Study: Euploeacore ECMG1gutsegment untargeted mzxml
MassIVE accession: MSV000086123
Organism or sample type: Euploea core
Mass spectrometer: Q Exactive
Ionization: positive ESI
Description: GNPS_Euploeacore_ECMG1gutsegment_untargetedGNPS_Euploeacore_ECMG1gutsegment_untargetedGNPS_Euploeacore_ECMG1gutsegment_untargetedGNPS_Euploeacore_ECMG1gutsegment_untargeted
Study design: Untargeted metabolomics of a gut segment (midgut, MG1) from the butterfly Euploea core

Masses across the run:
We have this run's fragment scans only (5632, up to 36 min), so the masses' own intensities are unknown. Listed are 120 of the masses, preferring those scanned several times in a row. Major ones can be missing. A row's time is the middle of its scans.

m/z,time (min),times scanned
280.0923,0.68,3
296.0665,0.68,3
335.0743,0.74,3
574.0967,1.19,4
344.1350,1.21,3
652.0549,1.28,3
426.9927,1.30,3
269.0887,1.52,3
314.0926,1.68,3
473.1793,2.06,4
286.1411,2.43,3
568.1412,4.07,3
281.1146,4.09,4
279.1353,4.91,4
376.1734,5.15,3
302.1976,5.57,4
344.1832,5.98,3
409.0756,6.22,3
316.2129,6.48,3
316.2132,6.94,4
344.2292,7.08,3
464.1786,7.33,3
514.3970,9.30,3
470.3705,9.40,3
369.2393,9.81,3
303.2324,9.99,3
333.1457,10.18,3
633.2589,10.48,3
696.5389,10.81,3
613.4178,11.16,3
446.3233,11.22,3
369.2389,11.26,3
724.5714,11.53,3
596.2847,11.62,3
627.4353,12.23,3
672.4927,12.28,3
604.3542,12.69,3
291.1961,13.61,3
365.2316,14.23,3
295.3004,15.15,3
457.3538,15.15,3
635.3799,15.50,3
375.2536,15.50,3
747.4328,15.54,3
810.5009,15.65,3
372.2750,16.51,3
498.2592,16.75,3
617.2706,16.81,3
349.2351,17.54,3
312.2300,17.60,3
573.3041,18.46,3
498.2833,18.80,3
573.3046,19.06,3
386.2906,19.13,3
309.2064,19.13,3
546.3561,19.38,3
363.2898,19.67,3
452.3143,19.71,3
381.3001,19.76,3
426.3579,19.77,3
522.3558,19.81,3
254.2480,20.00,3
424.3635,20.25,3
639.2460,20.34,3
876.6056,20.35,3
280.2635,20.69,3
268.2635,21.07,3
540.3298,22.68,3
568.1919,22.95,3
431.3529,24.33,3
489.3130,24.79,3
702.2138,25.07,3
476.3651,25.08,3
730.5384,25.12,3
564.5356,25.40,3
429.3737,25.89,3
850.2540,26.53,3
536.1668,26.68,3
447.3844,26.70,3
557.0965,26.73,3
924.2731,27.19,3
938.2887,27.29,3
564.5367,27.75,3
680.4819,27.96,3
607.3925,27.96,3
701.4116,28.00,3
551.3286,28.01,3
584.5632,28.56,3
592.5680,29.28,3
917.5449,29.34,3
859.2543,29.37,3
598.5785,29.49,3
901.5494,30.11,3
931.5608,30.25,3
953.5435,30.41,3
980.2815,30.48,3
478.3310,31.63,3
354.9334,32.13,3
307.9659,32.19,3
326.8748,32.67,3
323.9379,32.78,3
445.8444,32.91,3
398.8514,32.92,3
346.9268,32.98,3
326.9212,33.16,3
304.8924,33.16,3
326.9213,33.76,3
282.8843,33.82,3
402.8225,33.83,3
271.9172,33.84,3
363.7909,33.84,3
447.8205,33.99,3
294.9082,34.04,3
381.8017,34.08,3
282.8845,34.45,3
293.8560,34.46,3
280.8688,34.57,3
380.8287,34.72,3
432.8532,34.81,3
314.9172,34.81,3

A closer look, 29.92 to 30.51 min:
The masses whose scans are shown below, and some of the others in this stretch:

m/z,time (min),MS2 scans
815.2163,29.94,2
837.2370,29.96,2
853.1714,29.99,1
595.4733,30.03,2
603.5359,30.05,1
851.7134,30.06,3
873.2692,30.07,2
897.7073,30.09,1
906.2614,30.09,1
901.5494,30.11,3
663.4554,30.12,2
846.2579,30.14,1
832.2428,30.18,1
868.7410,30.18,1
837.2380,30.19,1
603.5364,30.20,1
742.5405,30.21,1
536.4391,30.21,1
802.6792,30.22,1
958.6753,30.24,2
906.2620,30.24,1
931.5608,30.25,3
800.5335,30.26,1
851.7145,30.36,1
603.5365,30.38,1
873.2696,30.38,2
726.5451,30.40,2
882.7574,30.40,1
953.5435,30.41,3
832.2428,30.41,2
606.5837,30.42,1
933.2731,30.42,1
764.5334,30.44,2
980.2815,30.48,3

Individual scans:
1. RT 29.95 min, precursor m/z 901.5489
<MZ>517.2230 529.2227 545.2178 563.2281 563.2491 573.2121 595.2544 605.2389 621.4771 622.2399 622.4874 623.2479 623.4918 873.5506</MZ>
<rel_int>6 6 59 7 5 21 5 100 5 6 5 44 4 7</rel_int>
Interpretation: Ion C55H73N4O7+, likely [M+H]+ of C55H72N4O7; structure open.
Fragment ions: 545.2178: C33H29N4O4+ | 563.2281: C33H31N4O5+ | 563.2491: C30H35N4O7+ | 573.2121: C34H29N4O5+ | 595.2544: C34H35N4O6+ | 605.2389: C35H33N4O6+ | 623.2479: C35H35N4O7+ | 873.5506: C54H73N4O6+ (loss of CO)

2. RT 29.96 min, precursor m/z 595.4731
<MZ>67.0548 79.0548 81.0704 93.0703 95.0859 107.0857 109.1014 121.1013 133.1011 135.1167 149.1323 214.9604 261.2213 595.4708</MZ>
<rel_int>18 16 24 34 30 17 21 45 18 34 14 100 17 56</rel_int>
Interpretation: Composition C39H63O4+; not identified further.
Fragment ions: 67.0548: C5H7+ | 79.0548: C6H7+ | 81.0704: C6H9+ | 93.0703: C7H9+ | 95.0859: C7H11+ | 107.0857: C8H11+ | 109.1014: C8H13+ | 121.1013: C9H13+ | 133.1011: C10H13+ | 135.1167: C10H15+ | 149.1323: C11H17+ | 261.2213: C18H29O+ | 595.4708: precursor

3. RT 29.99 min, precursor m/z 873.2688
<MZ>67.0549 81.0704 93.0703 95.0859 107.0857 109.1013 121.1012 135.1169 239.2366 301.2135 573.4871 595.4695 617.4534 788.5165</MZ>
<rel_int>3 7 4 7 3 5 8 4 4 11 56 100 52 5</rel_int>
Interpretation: Small ions: 121.1012 C9H13+, 95.0859 C7H11+, 81.0704 C6H9+. No formula scored well. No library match.

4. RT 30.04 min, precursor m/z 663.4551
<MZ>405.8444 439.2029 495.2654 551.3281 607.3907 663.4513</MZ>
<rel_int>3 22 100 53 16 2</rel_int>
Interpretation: [M+H]+ of Tris(2,4-di-tert-butylphenyl)phosphate (C42H63O4P); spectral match. CC(C)(C)c1ccc(OP(=O)(Oc2ccc(C(C)(C)C)cc2C(C)(C)C)Oc2ccc(C(C)(C)C)cc2C(C)(C)C)c(C(C)(C)C)c1. Class: Organic acids and derivatives > Organic phosphoric acids and derivatives.
Fragment ions: 439.2029: C26H32O4P+ | 495.2654: C30H40O4P+ | 551.3281: C34H48O4P+ | 607.3907: C38H56O4P+ (loss of C4H8) | 663.4513: precursor

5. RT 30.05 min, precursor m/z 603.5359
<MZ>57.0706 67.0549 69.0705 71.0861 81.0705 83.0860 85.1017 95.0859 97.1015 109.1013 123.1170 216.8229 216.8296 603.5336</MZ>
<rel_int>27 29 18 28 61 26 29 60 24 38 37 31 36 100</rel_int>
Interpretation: Ion C39H71O4+, likely [M+H-H2O]+ of C39H72O5; structure open. Likely class: Glycerolipids.
Fragment ions: 57.0706: C4H9+ | 67.0549: C5H7+ | 69.0705: C5H9+ | 71.0861: C5H11+ | 81.0705: C6H9+ | 83.0860: C6H11+ | 85.1017: C6H13+ | 95.0859: C7H11+ | 97.1015: C7H13+ | 109.1013: C8H13+ | 123.1170: C9H15+ | 603.5336: precursor

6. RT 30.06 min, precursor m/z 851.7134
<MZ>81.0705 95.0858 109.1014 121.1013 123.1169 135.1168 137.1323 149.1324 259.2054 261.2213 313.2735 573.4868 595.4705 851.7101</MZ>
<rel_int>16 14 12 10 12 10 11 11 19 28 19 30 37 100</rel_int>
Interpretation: Ion formula probably C55H95O6+.
Fragment ions: 81.0705: C6H9+ | 95.0858: C7H11+ | 109.1014: C8H13+ | 121.1013: C9H13+ | 123.1169: C9H15+ | 135.1168: C10H15+ | 137.1323: C10H17+ | 149.1324: C11H17+ | 259.2054: C18H27O+ | 261.2213: C18H29O+ | 313.2735: C19H37O3+ | 573.4868: C37H65O4+ | 595.4705: C39H63O4+ | 851.7101: precursor

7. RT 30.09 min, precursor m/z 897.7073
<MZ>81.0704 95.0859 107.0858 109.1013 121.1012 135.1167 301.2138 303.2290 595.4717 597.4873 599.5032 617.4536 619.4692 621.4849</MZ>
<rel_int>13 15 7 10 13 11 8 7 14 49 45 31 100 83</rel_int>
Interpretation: Small ions: 135.1167 C10H15+, 121.1012 C9H13+, 109.1013 C8H13+, 107.0858 C8H11+, 95.0859 C7H11+, 81.0704 C6H9+. No formula scored well. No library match.

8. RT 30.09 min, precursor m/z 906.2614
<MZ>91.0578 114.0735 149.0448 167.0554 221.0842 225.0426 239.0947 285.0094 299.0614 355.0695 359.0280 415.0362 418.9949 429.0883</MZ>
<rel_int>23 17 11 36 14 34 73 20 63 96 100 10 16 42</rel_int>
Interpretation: Reads as siloxane background ion.

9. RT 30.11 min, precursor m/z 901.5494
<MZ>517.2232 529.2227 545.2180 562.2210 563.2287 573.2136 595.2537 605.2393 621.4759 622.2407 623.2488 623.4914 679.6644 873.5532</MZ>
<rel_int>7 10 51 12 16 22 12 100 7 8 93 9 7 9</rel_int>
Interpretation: Ion formula probably C55H73N4O7+.
Chance of each structure for C55H72N4O7 [M+H]+: C=Cc1c(C)c2cc3nc(c4c5[nH]c(cc6nc(cc1[nH]2)C(C=O)=C6CC)c(C)c5C(=O)C4(O)C(=O)OC)C(CCC(=O)OCC=C(C)CCCC(C)CCCC(C)CCCC(C)C)C3C (43%) | something else (57%)
Fragment ions: 545.2180: C33H29N4O4+ | 562.2210: C35H32NO6+ | 563.2287: C33H31N4O5+ | 573.2136: C34H29N4O5+ | 595.2537: C34H35N4O6+ | 605.2393: C35H33N4O6+ | 623.2488: C35H35N4O7+ | 873.5532: C54H73N4O6+ (loss of CO)

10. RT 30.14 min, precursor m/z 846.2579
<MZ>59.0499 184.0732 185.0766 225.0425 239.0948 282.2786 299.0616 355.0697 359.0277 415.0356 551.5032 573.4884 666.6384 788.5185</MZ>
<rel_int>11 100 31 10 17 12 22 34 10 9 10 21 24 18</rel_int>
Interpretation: Small ions: 59.0499 C3H7O+. No formula scored well. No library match.

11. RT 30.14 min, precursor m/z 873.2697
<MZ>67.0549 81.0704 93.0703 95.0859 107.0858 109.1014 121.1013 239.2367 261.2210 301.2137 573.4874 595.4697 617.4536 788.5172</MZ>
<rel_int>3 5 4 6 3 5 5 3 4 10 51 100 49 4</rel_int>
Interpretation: Small ions: 121.1013 C9H13+, 95.0859 C7H11+, 81.0704 C6H9+. No formula scored well. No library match.

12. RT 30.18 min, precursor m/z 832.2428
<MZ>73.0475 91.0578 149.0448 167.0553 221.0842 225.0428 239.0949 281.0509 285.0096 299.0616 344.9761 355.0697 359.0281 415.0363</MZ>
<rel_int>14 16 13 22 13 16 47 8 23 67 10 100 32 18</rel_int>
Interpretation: Reads as siloxane background ion.

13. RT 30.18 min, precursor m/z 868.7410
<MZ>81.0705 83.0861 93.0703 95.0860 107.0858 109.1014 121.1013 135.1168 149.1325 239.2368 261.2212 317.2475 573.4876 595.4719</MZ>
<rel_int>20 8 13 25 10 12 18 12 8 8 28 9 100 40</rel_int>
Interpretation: Lipid: TG 52:6 (C55H94O6, [M+NH4]+).
Fragment ions: 81.0705: C6H9+ | 83.0861: C6H11+ | 93.0703: C7H9+ | 95.0860: C7H11+ | 107.0858: C8H11+ | 109.1014: C8H13+ | 121.1013: C9H13+ | 135.1168: C10H15+ | 149.1325: C11H17+ | 239.2368: C16H31O+ | 261.2212: C18H29O+ | 317.2475: C21H33O2+ | 573.4876: C37H65O4+ | 595.4719: C39H63O4+

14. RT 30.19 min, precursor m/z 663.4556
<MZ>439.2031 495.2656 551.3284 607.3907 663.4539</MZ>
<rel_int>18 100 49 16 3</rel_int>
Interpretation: C42H63O4P, seen as [M+H]+. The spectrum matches Tris(2,4-di-tert-butylphenyl)phosphate, CC(C)(C)c1ccc(OP(=O)(Oc2ccc(C(C)(C)C)cc2C(C)(C)C)Oc2ccc(C(C)(C)C)cc2C(C)(C)C)c(C(C)(C)C)c1 (MSI level 2). Regioisomers cannot be ruled out by MS2.
Fragment ions: 439.2031: C26H32O4P+ | 495.2656: C30H40O4P+ | 551.3284: C34H48O4P+ | 607.3907: C38H56O4P+ (loss of C4H8) | 663.4539: precursor

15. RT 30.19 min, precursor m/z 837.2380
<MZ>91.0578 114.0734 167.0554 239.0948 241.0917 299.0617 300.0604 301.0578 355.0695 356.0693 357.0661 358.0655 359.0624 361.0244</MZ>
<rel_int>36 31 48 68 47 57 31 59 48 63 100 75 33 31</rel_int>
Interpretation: No formula scored well. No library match.

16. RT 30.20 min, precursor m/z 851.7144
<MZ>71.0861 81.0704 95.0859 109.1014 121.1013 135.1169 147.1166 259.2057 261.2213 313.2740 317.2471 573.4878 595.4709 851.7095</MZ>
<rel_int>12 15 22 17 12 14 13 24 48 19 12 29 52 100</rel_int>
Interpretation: Ion formula probably C55H95O6+.
Fragment ions: 71.0861: C5H11+ | 81.0704: C6H9+ | 95.0859: C7H11+ | 109.1014: C8H13+ | 121.1013: C9H13+ | 135.1169: C10H15+ | 147.1166: C11H15+ | 259.2057: C18H27O+ | 261.2213: C18H29O+ | 313.2740: C19H37O3+ | 317.2471: C21H33O2+ | 573.4878: C37H65O4+ | 595.4709: C39H63O4+ | 851.7095: precursor

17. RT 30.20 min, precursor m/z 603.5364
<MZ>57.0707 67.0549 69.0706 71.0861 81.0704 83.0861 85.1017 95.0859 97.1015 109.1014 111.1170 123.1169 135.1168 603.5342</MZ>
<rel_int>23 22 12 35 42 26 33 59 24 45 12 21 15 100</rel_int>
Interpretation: Composition C39H71O4+; not identified further.
Fragment ions: 57.0707: C4H9+ | 67.0549: C5H7+ | 69.0706: C5H9+ | 71.0861: C5H11+ | 81.0704: C6H9+ | 83.0861: C6H11+ | 85.1017: C6H13+ | 95.0859: C7H11+ | 97.1015: C7H13+ | 109.1014: C8H13+ | 111.1170: C8H15+ | 123.1169: C9H15+ | 135.1168: C10H15+ | 603.5342: precursor

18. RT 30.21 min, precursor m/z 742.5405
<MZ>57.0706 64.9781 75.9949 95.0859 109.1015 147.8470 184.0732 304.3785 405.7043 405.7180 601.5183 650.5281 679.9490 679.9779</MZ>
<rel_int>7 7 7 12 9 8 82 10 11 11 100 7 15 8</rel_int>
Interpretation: Composition C41H77NO8P+; not identified further.
Fragment ions: 57.0706: C4H9+ | 95.0859: C7H11+ | 109.1015: C8H13+ | 184.0732: C5H15NO4P+ | 601.5183: C39H69O4+ | 650.5281: C39H73NO4P+ (loss of C2H4O4)

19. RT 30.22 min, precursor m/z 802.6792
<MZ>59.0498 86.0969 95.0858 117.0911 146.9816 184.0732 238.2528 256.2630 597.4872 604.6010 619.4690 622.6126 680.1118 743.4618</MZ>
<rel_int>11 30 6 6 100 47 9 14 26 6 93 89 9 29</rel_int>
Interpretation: Small ions: 117.0911 C6H13O2+, 95.0858 C7H11+, 86.0969 C5H12N+, 59.0498 C3H7O+. No formula scored well. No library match.

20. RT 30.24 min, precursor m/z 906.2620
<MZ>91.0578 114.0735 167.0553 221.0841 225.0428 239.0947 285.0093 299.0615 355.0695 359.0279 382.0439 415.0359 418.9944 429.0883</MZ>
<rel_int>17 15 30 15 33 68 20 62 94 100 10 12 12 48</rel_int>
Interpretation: Reads as siloxane background ion.

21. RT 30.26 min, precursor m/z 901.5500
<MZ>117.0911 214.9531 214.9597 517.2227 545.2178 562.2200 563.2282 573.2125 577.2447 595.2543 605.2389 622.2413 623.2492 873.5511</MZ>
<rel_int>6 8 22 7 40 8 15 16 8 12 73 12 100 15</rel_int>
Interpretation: Ion formula probably C55H73N4O7+.
Chance of each structure for C55H72N4O7 [M+H]+: C=Cc1c(C)c2cc3nc(c4c5[nH]c(cc6nc(cc1[nH]2)C(C=O)=C6CC)c(C)c5C(=O)C4(O)C(=O)OC)C(CCC(=O)OCC=C(C)CCCC(C)CCCC(C)CCCC(C)C)C3C (43%) | something else (57%)
Fragment ions: 117.0911: C6H13O2+ | 545.2178: C33H29N4O4+ | 563.2282: C33H31N4O5+ | 573.2125: C34H29N4O5+ | 577.2447: C34H33N4O5+ | 595.2543: C34H35N4O6+ | 605.2389: C35H33N4O6+ | 622.2413: C35H34N4O7+• | 623.2492: C35H35N4O7+ | 873.5511: C54H73N4O6+ (loss of CO)

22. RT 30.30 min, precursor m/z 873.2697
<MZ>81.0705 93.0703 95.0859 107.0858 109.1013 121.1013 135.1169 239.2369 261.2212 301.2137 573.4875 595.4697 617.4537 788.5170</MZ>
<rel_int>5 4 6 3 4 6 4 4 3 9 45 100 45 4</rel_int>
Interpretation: Small ions: 121.1013 C9H13+, 95.0859 C7H11+, 81.0705 C6H9+. No formula scored well. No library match.

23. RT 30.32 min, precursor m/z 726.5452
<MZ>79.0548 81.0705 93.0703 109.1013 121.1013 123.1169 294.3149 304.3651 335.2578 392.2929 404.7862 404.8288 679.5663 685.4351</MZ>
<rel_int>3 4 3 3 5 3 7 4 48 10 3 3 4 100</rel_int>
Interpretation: Ion formula probably C41H77NO7P+. Much of the strong signal is not assigned to this ion.

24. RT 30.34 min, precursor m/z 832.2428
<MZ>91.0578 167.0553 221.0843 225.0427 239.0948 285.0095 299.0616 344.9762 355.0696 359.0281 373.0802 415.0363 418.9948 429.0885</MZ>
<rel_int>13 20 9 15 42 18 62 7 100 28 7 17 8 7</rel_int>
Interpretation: Reads as siloxane background ion.

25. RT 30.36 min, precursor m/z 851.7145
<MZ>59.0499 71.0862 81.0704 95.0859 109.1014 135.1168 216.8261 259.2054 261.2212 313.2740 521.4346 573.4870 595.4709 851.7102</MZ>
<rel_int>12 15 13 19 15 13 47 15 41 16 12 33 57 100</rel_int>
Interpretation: Ion formula probably C55H95O6+.
Fragment ions: 59.0499: C3H7O+ | 71.0862: C5H11+ | 81.0704: C6H9+ | 95.0859: C7H11+ | 109.1014: C8H13+ | 135.1168: C10H15+ | 259.2054: C18H27O+ | 261.2212: C18H29O+ | 313.2740: C19H37O3+ | 521.4346: C36H57O2+ | 573.4870: C37H65O4+ | 595.4709: C39H63O4+ | 851.7102: precursor

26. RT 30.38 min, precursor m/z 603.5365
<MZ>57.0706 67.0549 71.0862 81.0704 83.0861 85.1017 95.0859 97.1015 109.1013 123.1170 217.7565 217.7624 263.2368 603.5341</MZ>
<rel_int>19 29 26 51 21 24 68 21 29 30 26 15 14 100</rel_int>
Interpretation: Ion C39H71O4+, likely [M+H-H2O]+ of C39H72O5; structure open. Likely class: Glycerolipids.
Fragment ions: 57.0706: C4H9+ | 67.0549: C5H7+ | 71.0862: C5H11+ | 81.0704: C6H9+ | 83.0861: C6H11+ | 85.1017: C6H13+ | 95.0859: C7H11+ | 97.1015: C7H13+ | 109.1013: C8H13+ | 123.1170: C9H15+ | 263.2368: C18H31O+ | 603.5341: precursor

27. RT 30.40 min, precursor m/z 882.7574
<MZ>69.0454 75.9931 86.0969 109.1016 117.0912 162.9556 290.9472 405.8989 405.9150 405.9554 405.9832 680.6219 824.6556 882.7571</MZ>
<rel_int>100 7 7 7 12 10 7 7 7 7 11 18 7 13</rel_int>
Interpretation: Small ions: 117.0912 C6H13O2+, 109.1016 C8H13+, 86.0969 C5H12N+, 69.0454 C3H5N2+. No formula scored well. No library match.

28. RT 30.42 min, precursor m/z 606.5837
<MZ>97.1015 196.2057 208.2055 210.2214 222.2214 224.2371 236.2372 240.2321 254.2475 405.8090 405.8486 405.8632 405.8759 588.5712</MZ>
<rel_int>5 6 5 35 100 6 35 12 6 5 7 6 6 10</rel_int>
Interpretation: Probably Cer 39:2;O2, C39H75NO3, as [M+H]+.
Fragment ions: 97.1015: C7H13+ | 196.2057: C13H26N+ | 208.2055: C14H26N+ | 210.2214: C14H28N+ | 222.2214: C15H28N+ | 224.2371: C15H30N+ | 236.2372: C16H30N+ | 240.2321: C15H30NO+ | 254.2475: C16H32NO+ | 588.5712: C39H74NO2+ (loss of H2O)

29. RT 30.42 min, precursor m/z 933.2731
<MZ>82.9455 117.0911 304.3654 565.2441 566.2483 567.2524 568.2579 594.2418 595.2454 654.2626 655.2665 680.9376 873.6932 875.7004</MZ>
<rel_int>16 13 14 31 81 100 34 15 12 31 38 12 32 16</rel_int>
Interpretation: Small ions: 117.0911 C6H13O2+. No formula scored well. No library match.

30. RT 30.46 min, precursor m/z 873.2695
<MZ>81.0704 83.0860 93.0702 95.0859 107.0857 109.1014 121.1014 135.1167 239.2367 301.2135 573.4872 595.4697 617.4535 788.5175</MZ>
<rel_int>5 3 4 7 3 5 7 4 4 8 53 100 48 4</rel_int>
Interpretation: Small ions: 121.1014 C9H13+, 95.0859 C7H11+, 81.0704 C6H9+. No formula scored well. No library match.

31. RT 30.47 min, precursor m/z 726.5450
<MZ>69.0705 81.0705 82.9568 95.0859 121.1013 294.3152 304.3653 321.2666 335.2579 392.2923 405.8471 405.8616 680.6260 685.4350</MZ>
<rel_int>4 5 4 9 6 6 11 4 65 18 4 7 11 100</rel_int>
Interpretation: Ion formula probably C41H77NO7P+. A better scan would help confirm this. Much of the strong signal is not assigned to this ion.

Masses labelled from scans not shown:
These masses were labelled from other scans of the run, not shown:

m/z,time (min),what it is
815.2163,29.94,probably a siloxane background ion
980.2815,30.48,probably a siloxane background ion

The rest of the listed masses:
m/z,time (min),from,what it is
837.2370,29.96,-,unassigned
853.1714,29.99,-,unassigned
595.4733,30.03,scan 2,C39H63O4+
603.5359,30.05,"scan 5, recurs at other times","probably C39H72O5 [M+H-H2O]+ (perhaps background, or a peak's tail)"
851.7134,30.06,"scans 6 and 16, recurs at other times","tentatively C55H95O6+ (perhaps background, or a peak's tail)"
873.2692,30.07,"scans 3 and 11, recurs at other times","unassigned (perhaps background, or a peak's tail)"
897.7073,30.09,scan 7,unassigned
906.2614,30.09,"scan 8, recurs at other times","probably a siloxane background ion (perhaps background, or a peak's tail)"
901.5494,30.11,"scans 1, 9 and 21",probably C55H72N4O7 [M+H]+
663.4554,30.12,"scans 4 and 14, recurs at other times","putatively Tris(2,4-di-tert-butylphenyl)phosphate, C42H63O4P [M+H]+, usually a lab contaminant (perhaps background, or a peak's tail)"
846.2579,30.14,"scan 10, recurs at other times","unassigned (perhaps background, or a peak's tail)"
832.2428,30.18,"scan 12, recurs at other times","probably a siloxane background ion (perhaps background, or a peak's tail)"
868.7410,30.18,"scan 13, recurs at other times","TG 52:6, C55H94O6 [M+NH4]+ (perhaps background, or a peak's tail)"
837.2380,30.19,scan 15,unassigned
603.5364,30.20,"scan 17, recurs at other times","C39H71O4+ (perhaps background, or a peak's tail)"
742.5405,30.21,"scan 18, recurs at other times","C41H77NO8P+ (perhaps background, or a peak's tail)"
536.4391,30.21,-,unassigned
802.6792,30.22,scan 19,unassigned
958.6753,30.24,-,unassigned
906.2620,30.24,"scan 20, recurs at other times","probably a siloxane background ion (perhaps background, or a peak's tail)"
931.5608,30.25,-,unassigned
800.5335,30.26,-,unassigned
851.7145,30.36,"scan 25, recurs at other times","tentatively C55H95O6+ (perhaps background, or a peak's tail)"
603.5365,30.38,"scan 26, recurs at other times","probably C39H72O5 [M+H-H2O]+ (perhaps background, or a peak's tail)"
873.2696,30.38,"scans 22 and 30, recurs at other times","unassigned (perhaps background, or a peak's tail)"
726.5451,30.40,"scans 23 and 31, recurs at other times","tentatively C41H77NO7P+ (the spectrum may be mixed) (perhaps background, or a peak's tail)"
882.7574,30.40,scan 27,unassigned
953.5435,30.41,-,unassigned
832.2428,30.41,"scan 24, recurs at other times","probably a siloxane background ion (perhaps background, or a peak's tail)"
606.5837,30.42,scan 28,"likely Cer 39:2;O2, C39H75NO3 [M+H]+"
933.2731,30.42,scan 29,unassigned
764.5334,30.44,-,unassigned